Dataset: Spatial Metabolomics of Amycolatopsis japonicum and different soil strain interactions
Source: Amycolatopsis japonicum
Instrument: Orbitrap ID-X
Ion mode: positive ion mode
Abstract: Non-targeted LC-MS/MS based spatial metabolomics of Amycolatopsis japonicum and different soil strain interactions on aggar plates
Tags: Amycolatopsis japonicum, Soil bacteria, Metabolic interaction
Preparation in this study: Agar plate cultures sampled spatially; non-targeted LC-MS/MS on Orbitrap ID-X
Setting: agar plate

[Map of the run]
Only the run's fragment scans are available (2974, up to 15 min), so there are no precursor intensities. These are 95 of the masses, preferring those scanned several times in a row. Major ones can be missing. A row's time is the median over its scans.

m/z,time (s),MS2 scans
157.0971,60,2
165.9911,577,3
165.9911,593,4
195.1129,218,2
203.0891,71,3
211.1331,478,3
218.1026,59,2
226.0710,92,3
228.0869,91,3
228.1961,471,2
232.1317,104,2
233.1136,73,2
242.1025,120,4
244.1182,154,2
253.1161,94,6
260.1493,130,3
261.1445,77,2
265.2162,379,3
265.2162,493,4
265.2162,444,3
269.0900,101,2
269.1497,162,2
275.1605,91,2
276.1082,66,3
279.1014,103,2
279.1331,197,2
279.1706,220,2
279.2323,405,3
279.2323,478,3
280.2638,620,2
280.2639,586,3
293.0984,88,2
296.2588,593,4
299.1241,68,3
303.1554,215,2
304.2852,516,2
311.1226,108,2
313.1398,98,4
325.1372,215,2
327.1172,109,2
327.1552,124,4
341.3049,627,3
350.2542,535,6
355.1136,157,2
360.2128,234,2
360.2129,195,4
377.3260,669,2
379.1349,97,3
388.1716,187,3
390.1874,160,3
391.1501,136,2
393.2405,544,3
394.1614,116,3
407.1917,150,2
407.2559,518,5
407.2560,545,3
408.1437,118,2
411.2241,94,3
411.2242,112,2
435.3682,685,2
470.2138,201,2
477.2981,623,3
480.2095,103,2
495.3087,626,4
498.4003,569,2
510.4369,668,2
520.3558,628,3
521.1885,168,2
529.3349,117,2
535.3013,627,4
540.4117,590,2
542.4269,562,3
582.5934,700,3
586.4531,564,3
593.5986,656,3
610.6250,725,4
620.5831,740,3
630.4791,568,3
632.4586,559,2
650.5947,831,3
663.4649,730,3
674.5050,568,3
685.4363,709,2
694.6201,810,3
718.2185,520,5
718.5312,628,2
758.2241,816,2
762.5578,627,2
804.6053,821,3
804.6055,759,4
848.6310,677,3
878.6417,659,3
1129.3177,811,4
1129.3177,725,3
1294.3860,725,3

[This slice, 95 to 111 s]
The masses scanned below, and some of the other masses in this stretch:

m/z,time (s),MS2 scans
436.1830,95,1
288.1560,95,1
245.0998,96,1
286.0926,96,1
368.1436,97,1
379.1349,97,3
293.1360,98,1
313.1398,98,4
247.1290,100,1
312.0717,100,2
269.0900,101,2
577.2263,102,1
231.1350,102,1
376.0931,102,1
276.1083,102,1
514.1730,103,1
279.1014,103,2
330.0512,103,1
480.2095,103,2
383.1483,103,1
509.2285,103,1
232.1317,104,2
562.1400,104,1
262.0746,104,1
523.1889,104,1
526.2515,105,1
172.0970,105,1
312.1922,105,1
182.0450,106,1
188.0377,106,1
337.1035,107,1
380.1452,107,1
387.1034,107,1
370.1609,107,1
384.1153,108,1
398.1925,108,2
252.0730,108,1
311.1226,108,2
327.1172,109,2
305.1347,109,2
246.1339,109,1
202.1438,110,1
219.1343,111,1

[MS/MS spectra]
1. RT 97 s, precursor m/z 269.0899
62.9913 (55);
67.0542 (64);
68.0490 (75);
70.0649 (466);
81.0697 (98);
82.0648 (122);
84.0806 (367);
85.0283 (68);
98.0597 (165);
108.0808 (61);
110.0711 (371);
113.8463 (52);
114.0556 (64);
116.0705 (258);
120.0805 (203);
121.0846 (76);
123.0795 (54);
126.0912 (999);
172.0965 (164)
By mass alone: 172.0965 C8H14NO3+, 126.0912 C7H12NO+, 120.0805 C8H10N+, 116.0705 C5H10NO2+, 110.0711 C5H8N3+, 108.0808 C7H10N+, 98.0597 C5H8NO+, 85.0283 C4H5O2+, 84.0806 C5H10N+, 82.0648 C5H8N+, 81.0697 C6H9+, 70.0649 C4H8N+, 68.0490 C4H6N+, 67.0542 C5H7+. No formula scored well. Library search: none.

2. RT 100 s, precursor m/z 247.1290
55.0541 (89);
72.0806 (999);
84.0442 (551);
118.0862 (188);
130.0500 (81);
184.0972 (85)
[M+H]+ of C10H18N2O5, probably gamma-glutamylvaline, CC(C)C(NC(=O)CCC(N)C(=O)O)C(=O)O. Likely class: Carboxylic acids and derivatives.
Assigned peaks: 184.0972: C9H14NO3+ (CH5NO2 lost); 130.0500: C5H8NO3+ (piece *C(=O)CCC(N)C(=O)O); 118.0862: C5H12NO2+ (piece *NC(C(=O)O)C(C)C); 84.0442: C4H6NO+; 72.0806: C4H10N+ valine immonium; 55.0541: C4H7+
Candidates for C10H18N2O5 [M+H]+, with the chance of each: gamma-glutamylvaline, CC(C)C(NC(=O)CCC(N)C(=O)O)C(=O)O 0.71; 2-amino-5-[[(1S)-1-carboxybutyl]amino]-5-oxopentanoic acid, CCCC(NC(=O)CCC(N)C(=O)O)C(=O)O 0.04; something else 0.25

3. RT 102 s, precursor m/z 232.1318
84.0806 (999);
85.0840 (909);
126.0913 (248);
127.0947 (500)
By mass alone: 126.0913 C7H12NO+, 84.0806 C5H10N+. No formula scored well. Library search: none.

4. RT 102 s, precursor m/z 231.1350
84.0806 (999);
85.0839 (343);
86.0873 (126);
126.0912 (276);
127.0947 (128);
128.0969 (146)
[M+H]+ of C10H18N2O4, probably N,N'-Diacetyl-lysine, CC(=O)NCCCCC(NC(C)=O)C(=O)O.
Assigned peaks: 126.0912: C7H12NO+; 84.0806: C5H10N+
Candidates for C10H18N2O4 [M+H]+, with the chance of each: N,N'-Diacetyl-lysine, CC(=O)NCCCCC(NC(C)=O)C(=O)O 0.75; something else 0.25

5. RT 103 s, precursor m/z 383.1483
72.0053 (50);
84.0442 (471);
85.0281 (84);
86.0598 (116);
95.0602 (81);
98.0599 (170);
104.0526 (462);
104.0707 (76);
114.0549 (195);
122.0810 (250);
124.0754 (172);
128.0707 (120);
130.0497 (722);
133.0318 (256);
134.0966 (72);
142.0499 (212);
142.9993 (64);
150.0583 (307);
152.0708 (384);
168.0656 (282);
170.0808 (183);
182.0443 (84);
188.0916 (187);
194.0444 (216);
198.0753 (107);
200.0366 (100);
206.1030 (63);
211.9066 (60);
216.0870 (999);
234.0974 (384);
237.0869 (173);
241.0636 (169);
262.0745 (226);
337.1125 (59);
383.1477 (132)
C14H27N2O8S+; most likely C14H26N2O8S as [M+H]+. No structure assigned. Likely class: Carboxylic acids and derivatives.
Assigned peaks: 383.1477: C14H27N2O8S+ (precursor); 262.0745: C10H16NO5S+; 237.0869: C11H13N2O4+; 234.0974: C9H16NO6+; 216.0870: C9H14NO5+; 206.1030: C8H16NO5+; 198.0753: C9H12NO4+; 194.0444: C9H8NO4+; 188.0916: C8H14NO4+; 182.0443: C8H8NO4+; 170.0808: C8H12NO3+; 168.0656: C8H10NO3+; 152.0708: C8H10NO2+; 150.0583: C5H12NO2S+; 142.0499: C6H8NO3+; 134.0966: C9H12N+; 133.0318: C5H9O2S+; 130.0497: C5H8NO3+; 128.0707: C6H10NO2+; 124.0754: C7H10NO+; 122.0810: C4H12NO3+; 114.0549: C5H8NO2+; 104.0707: C4H10NO2+; 104.0526: C4H10NS+; 98.0599: C5H8NO+; 95.0602: C5H7N2+; 86.0598: C4H8NO+; 85.0281: C4H5O2+; 84.0442: C4H6NO+
Candidates for C14H26N2O8S [M+H]+, with the chance of each: CSCCC(NC(=O)CCC(NCC(O)C(O)CO)C(=O)O)C(=O)O (in silico) 0.19; something else 0.81

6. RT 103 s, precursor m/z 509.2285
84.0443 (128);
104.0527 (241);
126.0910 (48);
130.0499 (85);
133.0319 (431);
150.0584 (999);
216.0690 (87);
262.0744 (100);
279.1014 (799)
By mass alone: 130.0499 C5H8NO3+, 84.0443 C4H6NO+. No formula scored well. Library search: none.

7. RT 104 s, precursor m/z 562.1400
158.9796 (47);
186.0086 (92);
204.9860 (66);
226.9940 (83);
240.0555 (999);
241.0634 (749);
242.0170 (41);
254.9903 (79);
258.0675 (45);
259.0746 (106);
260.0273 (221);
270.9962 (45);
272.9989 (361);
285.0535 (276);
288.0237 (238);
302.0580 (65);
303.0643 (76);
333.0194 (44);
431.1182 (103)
No formula scored well. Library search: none.

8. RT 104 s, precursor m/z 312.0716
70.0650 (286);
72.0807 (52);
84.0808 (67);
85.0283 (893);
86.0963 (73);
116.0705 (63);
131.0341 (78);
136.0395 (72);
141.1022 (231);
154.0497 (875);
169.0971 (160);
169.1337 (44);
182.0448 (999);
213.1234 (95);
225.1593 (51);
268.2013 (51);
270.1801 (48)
Tentative composition C13H14NO8+.
Assigned peaks: 182.0448: C8H8NO4+; 154.0497: C7H8NO3+; 136.0395: C7H6NO2+; 131.0341: C5H7O4+; 116.0705: C5H10NO2+; 85.0283: C4H5O2+; 84.0808: C5H10N+; 70.0650: C4H8N+

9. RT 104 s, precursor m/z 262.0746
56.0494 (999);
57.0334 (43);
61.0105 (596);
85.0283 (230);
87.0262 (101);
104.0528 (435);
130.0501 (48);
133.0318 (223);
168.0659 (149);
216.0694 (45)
Composition C10H16NO5S+; not identified further. Likely class: Carboxylic acids and derivatives.
Assigned peaks: 216.0694: C9H14NO3S+ (CH2O2 lost); 168.0659: C8H10NO3+ (C2H6O2S lost); 133.0318: C5H9O2S+; 130.0501: C5H8NO3+; 104.0528: C4H10NS+; 87.0262: C4H7S+; 85.0283: C4H5O2+; 61.0105: C2H5S+; 57.0334: C3H5O+; 56.0494: C3H6N+

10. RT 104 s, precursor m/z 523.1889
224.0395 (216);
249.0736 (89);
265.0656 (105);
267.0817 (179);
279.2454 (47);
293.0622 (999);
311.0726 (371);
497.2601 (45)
Ranked ion formulas (unconfirmed): C19H31N4O13+, score 0.34. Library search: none.

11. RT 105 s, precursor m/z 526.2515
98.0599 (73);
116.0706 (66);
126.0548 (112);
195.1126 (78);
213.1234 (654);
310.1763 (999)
C23H36N5O9+; most likely C23H35N5O9 as [M+H]+. No structure assigned. Likely class: Polypeptides.
Assigned peaks: 310.1763: C15H24N3O4+; 213.1234: C10H17N2O3+; 195.1126: C10H15N2O2+; 126.0548: C6H8NO2+; 116.0706: C5H10NO2+; 98.0599: C5H8NO+
Candidates for C23H35N5O9 [M+H]+, with the chance of each: CC(O)C(NC(=O)C(N)CC(=O)O)C(=O)N1CCCC1C(=O)N1CCCC1C(=O)N1CCCC1C(=O)O (in silico) 0.07; NC(CCC(=O)O)C(=O)NC(CO)C(=O)N1CCCC1C(=O)N1CCCC1C(=O)N1CCCC1C(=O)O 0.03; NC(CO)C(=O)NC(CCC(=O)O)C(=O)N1CCCC1C(=O)N1CCCC1C(=O)N1CCCC1C(=O)O (in silico) 0.03; something else 0.87

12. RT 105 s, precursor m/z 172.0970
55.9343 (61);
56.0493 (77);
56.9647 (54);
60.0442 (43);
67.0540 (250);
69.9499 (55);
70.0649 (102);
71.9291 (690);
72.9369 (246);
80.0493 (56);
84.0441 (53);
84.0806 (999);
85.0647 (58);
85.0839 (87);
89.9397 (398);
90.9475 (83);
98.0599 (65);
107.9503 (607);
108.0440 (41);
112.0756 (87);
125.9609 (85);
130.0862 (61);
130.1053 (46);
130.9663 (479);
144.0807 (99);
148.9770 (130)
Composition C8H14NO3+; not identified further. Much of the strong signal is not assigned to this ion.

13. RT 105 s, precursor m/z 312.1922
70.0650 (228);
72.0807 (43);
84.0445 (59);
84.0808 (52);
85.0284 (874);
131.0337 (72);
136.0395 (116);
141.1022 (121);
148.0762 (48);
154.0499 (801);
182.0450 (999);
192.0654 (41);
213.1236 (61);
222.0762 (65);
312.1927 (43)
Tentative composition C15H26N3O4+.
Assigned peaks: 312.1927: C15H26N3O4+ (precursor); 213.1236: C10H17N2O3+ (C5H9NO lost); 182.0450: C8H8NO4+; 154.0499: C7H8NO3+; 148.0762: C9H10NO+; 141.1022: C7H13N2O+; 136.0395: C7H6NO2+; 131.0337: C5H7O4+; 85.0284: C4H5O2+; 84.0808: C5H10N+; 84.0445: C4H6NO+; 72.0807: C4H10N+; 70.0650: C4H8N+

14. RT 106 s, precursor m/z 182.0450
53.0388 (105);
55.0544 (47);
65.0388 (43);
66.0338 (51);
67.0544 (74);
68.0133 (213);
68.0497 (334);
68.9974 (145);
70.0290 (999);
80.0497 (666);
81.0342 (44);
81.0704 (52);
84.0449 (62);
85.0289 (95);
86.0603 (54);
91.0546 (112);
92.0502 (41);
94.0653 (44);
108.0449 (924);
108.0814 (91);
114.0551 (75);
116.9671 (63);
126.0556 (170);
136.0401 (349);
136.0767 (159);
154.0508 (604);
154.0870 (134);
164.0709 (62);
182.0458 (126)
Composition C8H8NO4+; not identified further.
Assigned peaks: 182.0458: C8H8NO4+ (precursor); 136.0401: C7H6NO2+ (CH2O2 lost); 126.0556: C6H8NO2+ (C2O2 lost); 108.0449: C6H6NO+ (C2H2O3 lost); 94.0653: C6H8N+ (C2O4 lost); 92.0502: C6H6N+ (C2H2O4 lost); 91.0546: C7H7+ (CHNO4 lost); 85.0289: C4H5O2+ (C4H3NO2 lost); 84.0449: C4H6NO+ (C4H2O3 lost); 81.0342: C5H5O+; 80.0497: C5H6N+; 70.0290: C3H4NO+; 68.9974: C3HO2+; 68.0497: C4H6N+; 68.0133: C3H2NO+; 67.0544: C5H7+; 66.0338: C4H4N+; 65.0388: C5H5+; 53.0388: C4H5+

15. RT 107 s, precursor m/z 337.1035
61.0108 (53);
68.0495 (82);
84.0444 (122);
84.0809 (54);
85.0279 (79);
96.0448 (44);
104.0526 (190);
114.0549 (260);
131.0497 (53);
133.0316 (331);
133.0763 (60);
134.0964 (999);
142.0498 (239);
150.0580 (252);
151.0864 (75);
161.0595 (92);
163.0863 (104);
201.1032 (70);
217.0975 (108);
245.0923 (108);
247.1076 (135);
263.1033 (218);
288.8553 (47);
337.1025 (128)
Tentative composition C15H17N2O7+. A better scan would help confirm this.
Assigned peaks: 337.1025: C15H17N2O7+ (precursor); 263.1033: C13H15N2O4+ (C2H2O3 lost); 247.1076: C13H15N2O3+ (C2H2O4 lost); 245.0923: C13H13N2O3+ (C2H4O4 lost); 217.0975: C12H13N2O2+; 163.0863: C9H11N2O+; 161.0595: C10H9O2+; 151.0864: C8H11N2O+; 142.0498: C6H8NO3+; 134.0964: C9H12N+; 133.0763: C8H9N2+; 131.0497: C9H7O+; 114.0549: C5H8NO2+; 96.0448: C5H6NO+; 85.0279: C4H5O2+; 84.0809: C5H10N+; 84.0444: C4H6NO+; 68.0495: C4H6N+

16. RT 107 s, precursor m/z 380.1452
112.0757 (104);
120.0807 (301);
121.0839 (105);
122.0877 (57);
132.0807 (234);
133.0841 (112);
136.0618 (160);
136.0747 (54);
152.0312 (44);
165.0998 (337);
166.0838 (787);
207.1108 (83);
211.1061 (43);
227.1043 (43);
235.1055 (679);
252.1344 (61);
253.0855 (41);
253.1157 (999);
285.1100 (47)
By mass alone: 136.0618 C5H6N5+, 132.0807 C9H10N+, 120.0807 C8H10N+, 112.0757 C6H10NO+. Ranked ion formulas (unconfirmed): C17H22N3O7+, score 0.45. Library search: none.

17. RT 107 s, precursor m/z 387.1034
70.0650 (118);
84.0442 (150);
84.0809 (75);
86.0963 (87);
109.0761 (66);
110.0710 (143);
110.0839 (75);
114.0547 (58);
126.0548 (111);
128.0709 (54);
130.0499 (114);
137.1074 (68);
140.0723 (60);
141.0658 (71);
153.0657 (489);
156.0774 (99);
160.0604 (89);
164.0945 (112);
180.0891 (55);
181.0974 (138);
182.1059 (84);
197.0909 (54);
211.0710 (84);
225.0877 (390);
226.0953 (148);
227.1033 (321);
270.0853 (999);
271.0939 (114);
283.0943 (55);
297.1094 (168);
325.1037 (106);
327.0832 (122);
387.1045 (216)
By mass alone: 160.0604 C6H10NO4+, 153.0657 C7H9N2O2+, 141.0658 C6H9N2O2+, 137.1074 C8H13N2+, 130.0499 C5H8NO3+, 128.0709 C6H10NO2+, 126.0548 C6H8NO2+, 114.0547 C5H8NO2+, 110.0710 C5H8N3+, 109.0761 C6H9N2+, 86.0963 C5H12N+, 84.0809 C5H10N+, 84.0442 C4H6NO+, 70.0650 C4H8N+. No formula scored well. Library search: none.

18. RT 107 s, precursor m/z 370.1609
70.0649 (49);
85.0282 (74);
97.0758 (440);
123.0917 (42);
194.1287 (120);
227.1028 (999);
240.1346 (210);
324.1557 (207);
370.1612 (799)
Tentative composition C16H24N3O7+. Likely class: Carboxylic acids and derivatives.
Assigned peaks: 370.1612: C16H24N3O7+ (precursor); 324.1557: C15H22N3O5+ (CH2O2 lost); 240.1346: C11H18N3O3+; 227.1028: C10H15N2O4+; 194.1287: C10H16N3O+; 123.0917: C7H11N2+; 97.0758: C5H9N2+; 85.0282: C4H5O2+; 70.0649: C4H8N+

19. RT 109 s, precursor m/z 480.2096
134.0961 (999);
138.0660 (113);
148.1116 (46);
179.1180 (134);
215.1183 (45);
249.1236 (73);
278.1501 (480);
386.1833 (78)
By mass alone: 138.0660 C6H8N3O+, 134.0961 C9H12N+. Ranked ion formulas (unconfirmed): C21H30N5O8+, score 0.38. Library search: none.

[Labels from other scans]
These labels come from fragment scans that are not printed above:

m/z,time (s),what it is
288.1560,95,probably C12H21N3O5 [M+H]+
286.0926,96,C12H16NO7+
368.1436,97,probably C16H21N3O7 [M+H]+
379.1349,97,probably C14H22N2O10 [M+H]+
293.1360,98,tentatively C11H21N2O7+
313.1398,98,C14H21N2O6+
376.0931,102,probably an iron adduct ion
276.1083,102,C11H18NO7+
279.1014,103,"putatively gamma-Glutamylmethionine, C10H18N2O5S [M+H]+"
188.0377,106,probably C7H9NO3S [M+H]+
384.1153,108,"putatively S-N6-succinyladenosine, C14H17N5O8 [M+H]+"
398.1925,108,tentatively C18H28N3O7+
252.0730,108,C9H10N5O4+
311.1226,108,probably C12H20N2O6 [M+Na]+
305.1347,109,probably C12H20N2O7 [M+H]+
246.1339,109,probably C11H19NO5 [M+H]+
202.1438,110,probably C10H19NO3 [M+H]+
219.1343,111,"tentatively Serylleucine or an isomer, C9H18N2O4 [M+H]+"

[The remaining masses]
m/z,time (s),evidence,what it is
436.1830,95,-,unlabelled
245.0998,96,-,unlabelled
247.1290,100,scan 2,"likely gamma-glutamylvaline, C10H18N2O5 [M+H]+"
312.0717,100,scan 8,tentatively C13H14NO8+
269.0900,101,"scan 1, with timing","probably [M+K]+ of the molecule that gives 231.1350 (likely N,N'-Diacetyl-lysine)"
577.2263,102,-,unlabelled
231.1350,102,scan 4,"likely N,N'-Diacetyl-lysine, C10H18N2O4 [M+H]+"
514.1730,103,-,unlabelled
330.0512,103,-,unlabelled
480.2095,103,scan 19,unlabelled
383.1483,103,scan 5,probably C14H26N2O8S [M+H]+
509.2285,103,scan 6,unlabelled
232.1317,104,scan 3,unlabelled
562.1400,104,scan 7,unlabelled
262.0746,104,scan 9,C10H16NO5S+
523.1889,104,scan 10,unlabelled
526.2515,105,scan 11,probably C23H35N5O9 [M+H]+
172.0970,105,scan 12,probably C8H14NO3+ (the spectrum may be mixed)
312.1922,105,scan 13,tentatively C15H26N3O4+
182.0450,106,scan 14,C8H8NO4+
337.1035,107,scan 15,tentatively C15H17N2O7+
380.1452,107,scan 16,unlabelled
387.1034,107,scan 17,unlabelled
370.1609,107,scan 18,tentatively C16H24N3O7+
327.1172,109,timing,probably [M+Na]+ of the molecule that gives 305.1347 (C12H20N2O7)

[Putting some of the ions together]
- At 102 s, 2 masses probably come from one molecule, likely N,N'-Diacetyl-lysine (C10H18N2O4): 231.1350 [M+H]+ and 269.0900 [M+K]+.
- At 109 s, 2 masses probably come from one molecule, C12H20N2O7: 305.1347 [M+H]+ and 327.1172 [M+Na]+.